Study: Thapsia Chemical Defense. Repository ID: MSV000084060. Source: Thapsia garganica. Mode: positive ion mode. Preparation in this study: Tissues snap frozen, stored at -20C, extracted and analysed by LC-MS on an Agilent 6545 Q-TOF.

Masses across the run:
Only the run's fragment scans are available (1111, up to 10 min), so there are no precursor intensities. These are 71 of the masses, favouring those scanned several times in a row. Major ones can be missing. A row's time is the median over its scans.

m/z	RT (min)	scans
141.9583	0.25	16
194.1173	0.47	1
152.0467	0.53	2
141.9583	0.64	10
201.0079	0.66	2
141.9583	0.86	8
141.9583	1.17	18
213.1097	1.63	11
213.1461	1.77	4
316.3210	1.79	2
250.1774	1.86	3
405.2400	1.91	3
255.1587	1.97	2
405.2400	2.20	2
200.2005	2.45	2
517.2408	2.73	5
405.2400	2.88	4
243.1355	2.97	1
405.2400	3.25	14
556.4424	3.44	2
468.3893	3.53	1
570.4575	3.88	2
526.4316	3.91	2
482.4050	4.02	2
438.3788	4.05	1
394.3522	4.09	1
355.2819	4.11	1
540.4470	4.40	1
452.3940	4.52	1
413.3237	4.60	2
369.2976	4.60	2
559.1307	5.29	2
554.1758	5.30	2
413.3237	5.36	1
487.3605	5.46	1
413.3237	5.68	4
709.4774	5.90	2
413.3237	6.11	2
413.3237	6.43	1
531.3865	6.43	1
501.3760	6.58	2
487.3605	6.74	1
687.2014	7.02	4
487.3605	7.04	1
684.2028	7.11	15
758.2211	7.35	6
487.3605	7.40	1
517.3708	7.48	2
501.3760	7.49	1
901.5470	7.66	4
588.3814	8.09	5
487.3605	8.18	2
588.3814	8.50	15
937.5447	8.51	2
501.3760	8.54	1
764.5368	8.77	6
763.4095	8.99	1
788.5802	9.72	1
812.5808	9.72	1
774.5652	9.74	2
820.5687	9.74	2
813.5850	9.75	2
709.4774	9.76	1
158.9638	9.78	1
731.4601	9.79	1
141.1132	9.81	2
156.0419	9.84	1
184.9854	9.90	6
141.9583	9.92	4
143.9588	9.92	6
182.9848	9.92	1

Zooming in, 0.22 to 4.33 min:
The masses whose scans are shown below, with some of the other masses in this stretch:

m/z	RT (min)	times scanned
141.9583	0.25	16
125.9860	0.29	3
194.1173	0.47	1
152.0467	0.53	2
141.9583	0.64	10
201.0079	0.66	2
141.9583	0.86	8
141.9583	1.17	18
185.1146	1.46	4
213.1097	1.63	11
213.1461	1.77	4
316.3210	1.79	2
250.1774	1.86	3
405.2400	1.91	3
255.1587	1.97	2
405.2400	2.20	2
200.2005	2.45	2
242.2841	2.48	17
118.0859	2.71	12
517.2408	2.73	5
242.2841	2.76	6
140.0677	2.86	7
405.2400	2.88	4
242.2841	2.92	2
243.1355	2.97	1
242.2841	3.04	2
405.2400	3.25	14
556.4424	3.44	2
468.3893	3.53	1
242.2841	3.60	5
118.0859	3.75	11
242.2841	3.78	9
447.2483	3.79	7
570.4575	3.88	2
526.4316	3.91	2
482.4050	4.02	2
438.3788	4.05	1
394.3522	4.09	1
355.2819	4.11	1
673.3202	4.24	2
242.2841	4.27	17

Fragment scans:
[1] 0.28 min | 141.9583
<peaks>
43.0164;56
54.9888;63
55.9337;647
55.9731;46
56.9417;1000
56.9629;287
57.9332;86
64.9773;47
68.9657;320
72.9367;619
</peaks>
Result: Likely inorganic or metal-containing ion.

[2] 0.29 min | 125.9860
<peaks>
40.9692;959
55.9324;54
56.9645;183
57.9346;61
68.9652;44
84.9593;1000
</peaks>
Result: Likely inorganic or metal-containing ion.

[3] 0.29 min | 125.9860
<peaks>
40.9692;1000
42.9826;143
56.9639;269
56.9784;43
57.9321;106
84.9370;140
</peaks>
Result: Likely inorganic or metal-containing ion.

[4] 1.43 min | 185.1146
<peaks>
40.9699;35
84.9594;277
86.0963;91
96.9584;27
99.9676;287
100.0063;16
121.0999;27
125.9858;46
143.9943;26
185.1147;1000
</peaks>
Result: Likely inorganic or metal-containing ion. This scan alone may not settle the call.

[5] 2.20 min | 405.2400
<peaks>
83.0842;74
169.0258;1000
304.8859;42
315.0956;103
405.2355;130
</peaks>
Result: Low-mass fragments fit 83.0842 C6H11+. Formula candidates: C20H38O6P+, score 0.47. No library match.

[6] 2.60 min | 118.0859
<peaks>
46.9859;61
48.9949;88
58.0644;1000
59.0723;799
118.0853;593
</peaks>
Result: Composition C5H12NO2+; not identified further. Class: Carboxylic acids and derivatives.
Peak formulas, by exact mass: 118.0853 precursor | 58.0644 C3H8N+

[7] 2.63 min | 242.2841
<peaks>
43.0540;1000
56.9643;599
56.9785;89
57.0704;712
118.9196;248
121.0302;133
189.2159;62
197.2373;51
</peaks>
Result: Composition C16H36N+; not identified further. Class: Organonitrogen compounds.
Peak formulas, by exact mass: 57.0704 C4H9+ | 43.0540 C3H7+

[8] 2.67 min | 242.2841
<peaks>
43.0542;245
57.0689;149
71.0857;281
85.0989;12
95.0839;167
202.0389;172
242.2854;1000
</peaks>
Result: Composition C16H36N+; not identified further. Class: Organonitrogen compounds.
Peak formulas, by exact mass: 242.2854 precursor | 71.0857 C5H11+ | 57.0689 C4H9+ | 43.0542 C3H7+

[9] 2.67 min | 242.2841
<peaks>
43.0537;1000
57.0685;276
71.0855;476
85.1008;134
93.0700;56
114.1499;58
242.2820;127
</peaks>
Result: Composition C16H36N+; not identified further. Class: Organonitrogen compounds.
Peak formulas, by exact mass: 242.2820 precursor | 85.1008 C6H13+ | 71.0855 C5H11+ | 43.0537 C3H7+

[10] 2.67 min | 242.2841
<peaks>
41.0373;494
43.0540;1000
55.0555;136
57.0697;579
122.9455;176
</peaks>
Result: Composition C16H36N+; not identified further. Class: Organonitrogen compounds.
Peak formulas, by exact mass: 57.0697 C4H9+ | 43.0540 C3H7+ | 41.0373 C3H5+

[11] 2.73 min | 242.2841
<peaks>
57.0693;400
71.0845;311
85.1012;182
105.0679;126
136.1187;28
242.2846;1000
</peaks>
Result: Composition C16H36N+; not identified further. Class: Organonitrogen compounds.
Peak formulas, by exact mass: 242.2846 precursor | 85.1012 C6H13+ | 71.0845 C5H11+ | 57.0693 C4H9+

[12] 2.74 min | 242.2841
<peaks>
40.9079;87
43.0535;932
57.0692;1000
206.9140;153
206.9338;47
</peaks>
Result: Composition C16H36N+; not identified further. Class: Organonitrogen compounds.
Peak formulas, by exact mass: 57.0692 C4H9+ | 43.0535 C3H7+

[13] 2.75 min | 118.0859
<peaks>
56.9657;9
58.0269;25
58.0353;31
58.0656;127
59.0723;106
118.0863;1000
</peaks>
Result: Composition C5H12NO2+; not identified further. Class: Carboxylic acids and derivatives.
Peak formulas, by exact mass: 118.0863 precursor | 58.0656 C3H8N+

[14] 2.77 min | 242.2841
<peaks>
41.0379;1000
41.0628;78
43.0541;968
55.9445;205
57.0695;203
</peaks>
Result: Composition C16H36N+; not identified further. Class: Organonitrogen compounds.
Peak formulas, by exact mass: 57.0695 C4H9+ | 43.0541 C3H7+ | 41.0379 C3H5+

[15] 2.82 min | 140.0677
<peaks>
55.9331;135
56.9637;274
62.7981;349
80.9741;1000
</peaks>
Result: Best ion formula, uncertain: C5H11NNaO2+. This scan alone may not settle the call. Much of the strong signal is not assigned to this ion.

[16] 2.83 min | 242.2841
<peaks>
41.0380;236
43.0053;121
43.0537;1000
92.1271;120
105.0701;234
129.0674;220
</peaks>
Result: Composition C16H36N+; not identified further. Class: Organonitrogen compounds.
Peak formulas, by exact mass: 43.0537 C3H7+ | 41.0380 C3H5+

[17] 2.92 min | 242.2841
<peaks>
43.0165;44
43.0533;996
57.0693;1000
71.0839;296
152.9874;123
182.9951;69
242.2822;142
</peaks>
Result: Composition C16H36N+; not identified further. Class: Organonitrogen compounds.
Peak formulas, by exact mass: 242.2822 precursor | 57.0693 C4H9+ | 43.0533 C3H7+

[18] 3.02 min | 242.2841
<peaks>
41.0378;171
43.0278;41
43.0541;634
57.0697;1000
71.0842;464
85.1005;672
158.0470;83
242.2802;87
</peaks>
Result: Composition C16H36N+; not identified further. Class: Organonitrogen compounds.
Peak formulas, by exact mass: 85.1005 C6H13+ | 71.0842 C5H11+ | 57.0697 C4H9+ | 43.0541 C3H7+ | 41.0378 C3H5+

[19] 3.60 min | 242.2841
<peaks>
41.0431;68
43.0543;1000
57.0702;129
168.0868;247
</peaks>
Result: Composition C16H36N+; not identified further. Class: Organonitrogen compounds.
Peak formulas, by exact mass: 57.0702 C4H9+ | 43.0543 C3H7+

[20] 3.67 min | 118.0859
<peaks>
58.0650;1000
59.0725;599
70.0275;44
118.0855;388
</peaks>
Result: Composition C5H12NO2+; not identified further. Class: Carboxylic acids and derivatives.
Peak formulas, by exact mass: 118.0855 precursor | 70.0275 C3H4NO+ | 58.0650 C3H8N+

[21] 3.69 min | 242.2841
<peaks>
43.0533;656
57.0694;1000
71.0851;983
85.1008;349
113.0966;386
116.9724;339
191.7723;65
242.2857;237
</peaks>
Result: Composition C16H36N+; not identified further. Class: Organonitrogen compounds.
Peak formulas, by exact mass: 242.2857 precursor | 85.1008 C6H13+ | 71.0851 C5H11+ | 57.0694 C4H9+ | 43.0533 C3H7+

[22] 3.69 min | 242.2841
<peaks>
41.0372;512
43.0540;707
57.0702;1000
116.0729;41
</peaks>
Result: Composition C16H36N+; not identified further. Class: Organonitrogen compounds.
Peak formulas, by exact mass: 57.0702 C4H9+ | 43.0540 C3H7+

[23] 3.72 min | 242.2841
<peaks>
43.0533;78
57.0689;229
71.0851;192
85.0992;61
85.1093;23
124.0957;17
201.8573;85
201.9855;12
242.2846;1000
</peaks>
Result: Composition C16H36N+; not identified further. Class: Organonitrogen compounds.
Peak formulas, by exact mass: 242.2846 precursor | 71.0851 C5H11+ | 57.0689 C4H9+ | 43.0533 C3H7+

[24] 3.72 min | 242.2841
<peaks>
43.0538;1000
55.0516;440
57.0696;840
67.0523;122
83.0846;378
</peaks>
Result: Composition C16H36N+; not identified further. Class: Organonitrogen compounds.
Peak formulas, by exact mass: 83.0846 C6H11+ | 57.0696 C4H9+ | 43.0538 C3H7+

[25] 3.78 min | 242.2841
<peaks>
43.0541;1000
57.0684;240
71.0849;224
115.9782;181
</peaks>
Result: Composition C16H36N+; not identified further. Class: Organonitrogen compounds.
Peak formulas, by exact mass: 71.0849 C5H11+ | 43.0541 C3H7+

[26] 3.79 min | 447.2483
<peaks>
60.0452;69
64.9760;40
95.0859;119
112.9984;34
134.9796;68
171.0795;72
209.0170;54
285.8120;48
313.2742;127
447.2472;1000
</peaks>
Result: [M+Na]+ of C20H41O7P; a weak lead is CCCCCCCCCCCCCCCC(=O)OCC(O)COP(=O)(O)OC or something close to it. Class: Glycerophospholipids. This scan alone may not settle the call.
Peak formulas, by exact mass: 447.2472 precursor | 313.2742 C19H37O3+ | 209.0170 C4H11NaO6P+ | 171.0795 C12H11O+ | 95.0859 C7H11+

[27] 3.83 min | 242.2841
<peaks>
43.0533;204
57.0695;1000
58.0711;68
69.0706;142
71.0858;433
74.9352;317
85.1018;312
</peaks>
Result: Composition C16H36N+; not identified further. Class: Organonitrogen compounds.
Peak formulas, by exact mass: 85.1018 C6H13+ | 71.0858 C5H11+ | 69.0706 C5H9+ | 57.0695 C4H9+ | 43.0533 C3H7+

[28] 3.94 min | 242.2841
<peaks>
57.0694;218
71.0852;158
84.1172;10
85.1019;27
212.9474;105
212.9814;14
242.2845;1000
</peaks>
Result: Composition C16H36N+; not identified further. Class: Organonitrogen compounds.
Peak formulas, by exact mass: 242.2845 precursor | 85.1019 C6H13+ | 71.0852 C5H11+ | 57.0694 C4H9+

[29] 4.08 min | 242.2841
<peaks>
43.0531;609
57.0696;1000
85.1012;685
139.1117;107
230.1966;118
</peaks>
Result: Composition C16H36N+; not identified further. Class: Organonitrogen compounds.
Peak formulas, by exact mass: 85.1012 C6H13+ | 57.0696 C4H9+ | 43.0531 C3H7+

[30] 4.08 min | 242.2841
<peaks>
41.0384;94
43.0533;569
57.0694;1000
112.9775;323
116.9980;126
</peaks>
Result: Composition C16H36N+; not identified further. Class: Organonitrogen compounds.
Peak formulas, by exact mass: 57.0694 C4H9+ | 43.0533 C3H7+ | 41.0384 C3H5+

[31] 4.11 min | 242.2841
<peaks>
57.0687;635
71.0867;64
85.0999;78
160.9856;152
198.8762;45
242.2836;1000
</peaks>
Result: Composition C16H36N+; not identified further. Class: Organonitrogen compounds.
Peak formulas, by exact mass: 242.2836 precursor | 85.0999 C6H13+ | 57.0687 C4H9+

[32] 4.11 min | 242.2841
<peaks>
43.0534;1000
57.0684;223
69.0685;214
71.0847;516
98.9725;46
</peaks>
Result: Composition C16H36N+; not identified further.
Peak formulas, by exact mass: 71.0847 C5H11+ | 43.0534 C3H7+

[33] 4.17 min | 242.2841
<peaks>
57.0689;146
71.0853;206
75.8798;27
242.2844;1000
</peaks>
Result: Composition C16H36N+; not identified further. Class: Organonitrogen compounds.
Peak formulas, by exact mass: 242.2844 precursor | 71.0853 C5H11+ | 57.0689 C4H9+

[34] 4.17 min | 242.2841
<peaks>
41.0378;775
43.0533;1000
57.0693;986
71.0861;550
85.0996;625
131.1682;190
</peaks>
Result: Composition C16H36N+; not identified further. Class: Organonitrogen compounds.
Peak formulas, by exact mass: 71.0861 C5H11+ | 57.0693 C4H9+ | 43.0533 C3H7+ | 41.0378 C3H5+

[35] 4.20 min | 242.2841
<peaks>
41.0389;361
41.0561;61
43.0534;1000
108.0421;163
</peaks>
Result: Composition C16H36N+; not identified further. Class: Organonitrogen compounds.
Peak formulas, by exact mass: 43.0534 C3H7+ | 41.0389 C3H5+

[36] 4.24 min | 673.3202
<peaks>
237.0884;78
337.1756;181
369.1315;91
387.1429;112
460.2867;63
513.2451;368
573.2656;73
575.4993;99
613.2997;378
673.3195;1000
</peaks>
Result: Best ion formula, uncertain: C34H50NaO12+.
Peak formulas, by exact mass: 673.3195 precursor | 337.1756 C20H26NaO3+ | 237.0884 C14H14NaO2+

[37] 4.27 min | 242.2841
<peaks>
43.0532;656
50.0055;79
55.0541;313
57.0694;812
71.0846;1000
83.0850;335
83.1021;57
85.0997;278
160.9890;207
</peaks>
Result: Composition C16H36N+; not identified further. Class: Organonitrogen compounds.
Peak formulas, by exact mass: 85.0997 C6H13+ | 83.0850 C6H11+ | 71.0846 C5H11+ | 57.0694 C4H9+ | 55.0541 C4H7+ | 43.0532 C3H7+

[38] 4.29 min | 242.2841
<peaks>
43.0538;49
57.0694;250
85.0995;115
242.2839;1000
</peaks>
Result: Composition C16H36N+; not identified further. Class: Organonitrogen compounds.
Peak formulas, by exact mass: 242.2839 precursor | 57.0694 C4H9+ | 43.0538 C3H7+

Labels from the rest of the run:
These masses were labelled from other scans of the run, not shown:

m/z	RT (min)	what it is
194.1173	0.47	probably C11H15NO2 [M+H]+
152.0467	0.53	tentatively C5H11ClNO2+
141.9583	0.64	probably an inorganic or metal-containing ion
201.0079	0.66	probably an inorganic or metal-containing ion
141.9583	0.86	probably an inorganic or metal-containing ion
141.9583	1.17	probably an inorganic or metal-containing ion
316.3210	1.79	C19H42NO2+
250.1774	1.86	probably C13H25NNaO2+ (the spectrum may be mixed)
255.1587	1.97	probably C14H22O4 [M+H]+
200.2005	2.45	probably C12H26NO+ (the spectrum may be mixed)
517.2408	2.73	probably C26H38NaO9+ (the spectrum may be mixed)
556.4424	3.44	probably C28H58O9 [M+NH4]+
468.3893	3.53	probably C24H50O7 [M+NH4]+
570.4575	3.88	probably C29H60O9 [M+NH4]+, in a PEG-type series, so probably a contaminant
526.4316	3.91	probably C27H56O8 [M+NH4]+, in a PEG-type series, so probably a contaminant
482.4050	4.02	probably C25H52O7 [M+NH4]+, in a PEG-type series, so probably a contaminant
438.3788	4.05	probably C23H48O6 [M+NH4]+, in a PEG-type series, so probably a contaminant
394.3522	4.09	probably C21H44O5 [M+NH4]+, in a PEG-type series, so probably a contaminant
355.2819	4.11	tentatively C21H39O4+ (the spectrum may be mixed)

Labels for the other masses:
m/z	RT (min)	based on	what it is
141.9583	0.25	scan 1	probably an inorganic or metal-containing ion
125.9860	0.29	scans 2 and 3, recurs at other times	probably an inorganic or metal-containing ion (perhaps background, or a peak's tail)
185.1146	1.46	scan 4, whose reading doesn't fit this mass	no label
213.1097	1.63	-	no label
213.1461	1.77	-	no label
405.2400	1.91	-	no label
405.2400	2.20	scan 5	no label
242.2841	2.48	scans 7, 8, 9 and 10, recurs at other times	C16H36N+ (perhaps background, or a peak's tail)
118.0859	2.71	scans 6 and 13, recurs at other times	C5H12NO2+ (perhaps background, or a peak's tail)
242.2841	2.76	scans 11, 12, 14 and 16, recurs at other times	C16H36N+ (perhaps background, or a peak's tail)
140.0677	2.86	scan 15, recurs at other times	tentatively C5H11NNaO2+ (the spectrum may be mixed) (perhaps background, or a peak's tail)
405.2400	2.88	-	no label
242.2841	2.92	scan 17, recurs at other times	C16H36N+ (perhaps background, or a peak's tail)
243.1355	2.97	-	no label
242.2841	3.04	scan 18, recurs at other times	C16H36N+ (perhaps background, or a peak's tail)
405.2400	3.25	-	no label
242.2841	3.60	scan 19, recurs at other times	C16H36N+ (perhaps background, or a peak's tail)
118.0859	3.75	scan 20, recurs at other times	C5H12NO2+ (perhaps background, or a peak's tail)
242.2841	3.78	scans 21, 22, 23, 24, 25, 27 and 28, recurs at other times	C16H36N+ (perhaps background, or a peak's tail)
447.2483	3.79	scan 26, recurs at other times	tentatively CCCCCCCCCCCCCCCC(=O)OCC(O)COP(=O)(O)OC or an isomer, C20H41O7P [M+Na]+ (perhaps background, or a peak's tail)
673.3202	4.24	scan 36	tentatively C34H50NaO12+
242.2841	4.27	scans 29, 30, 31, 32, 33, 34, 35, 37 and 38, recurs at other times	C16H36N+ (perhaps background, or a peak's tail)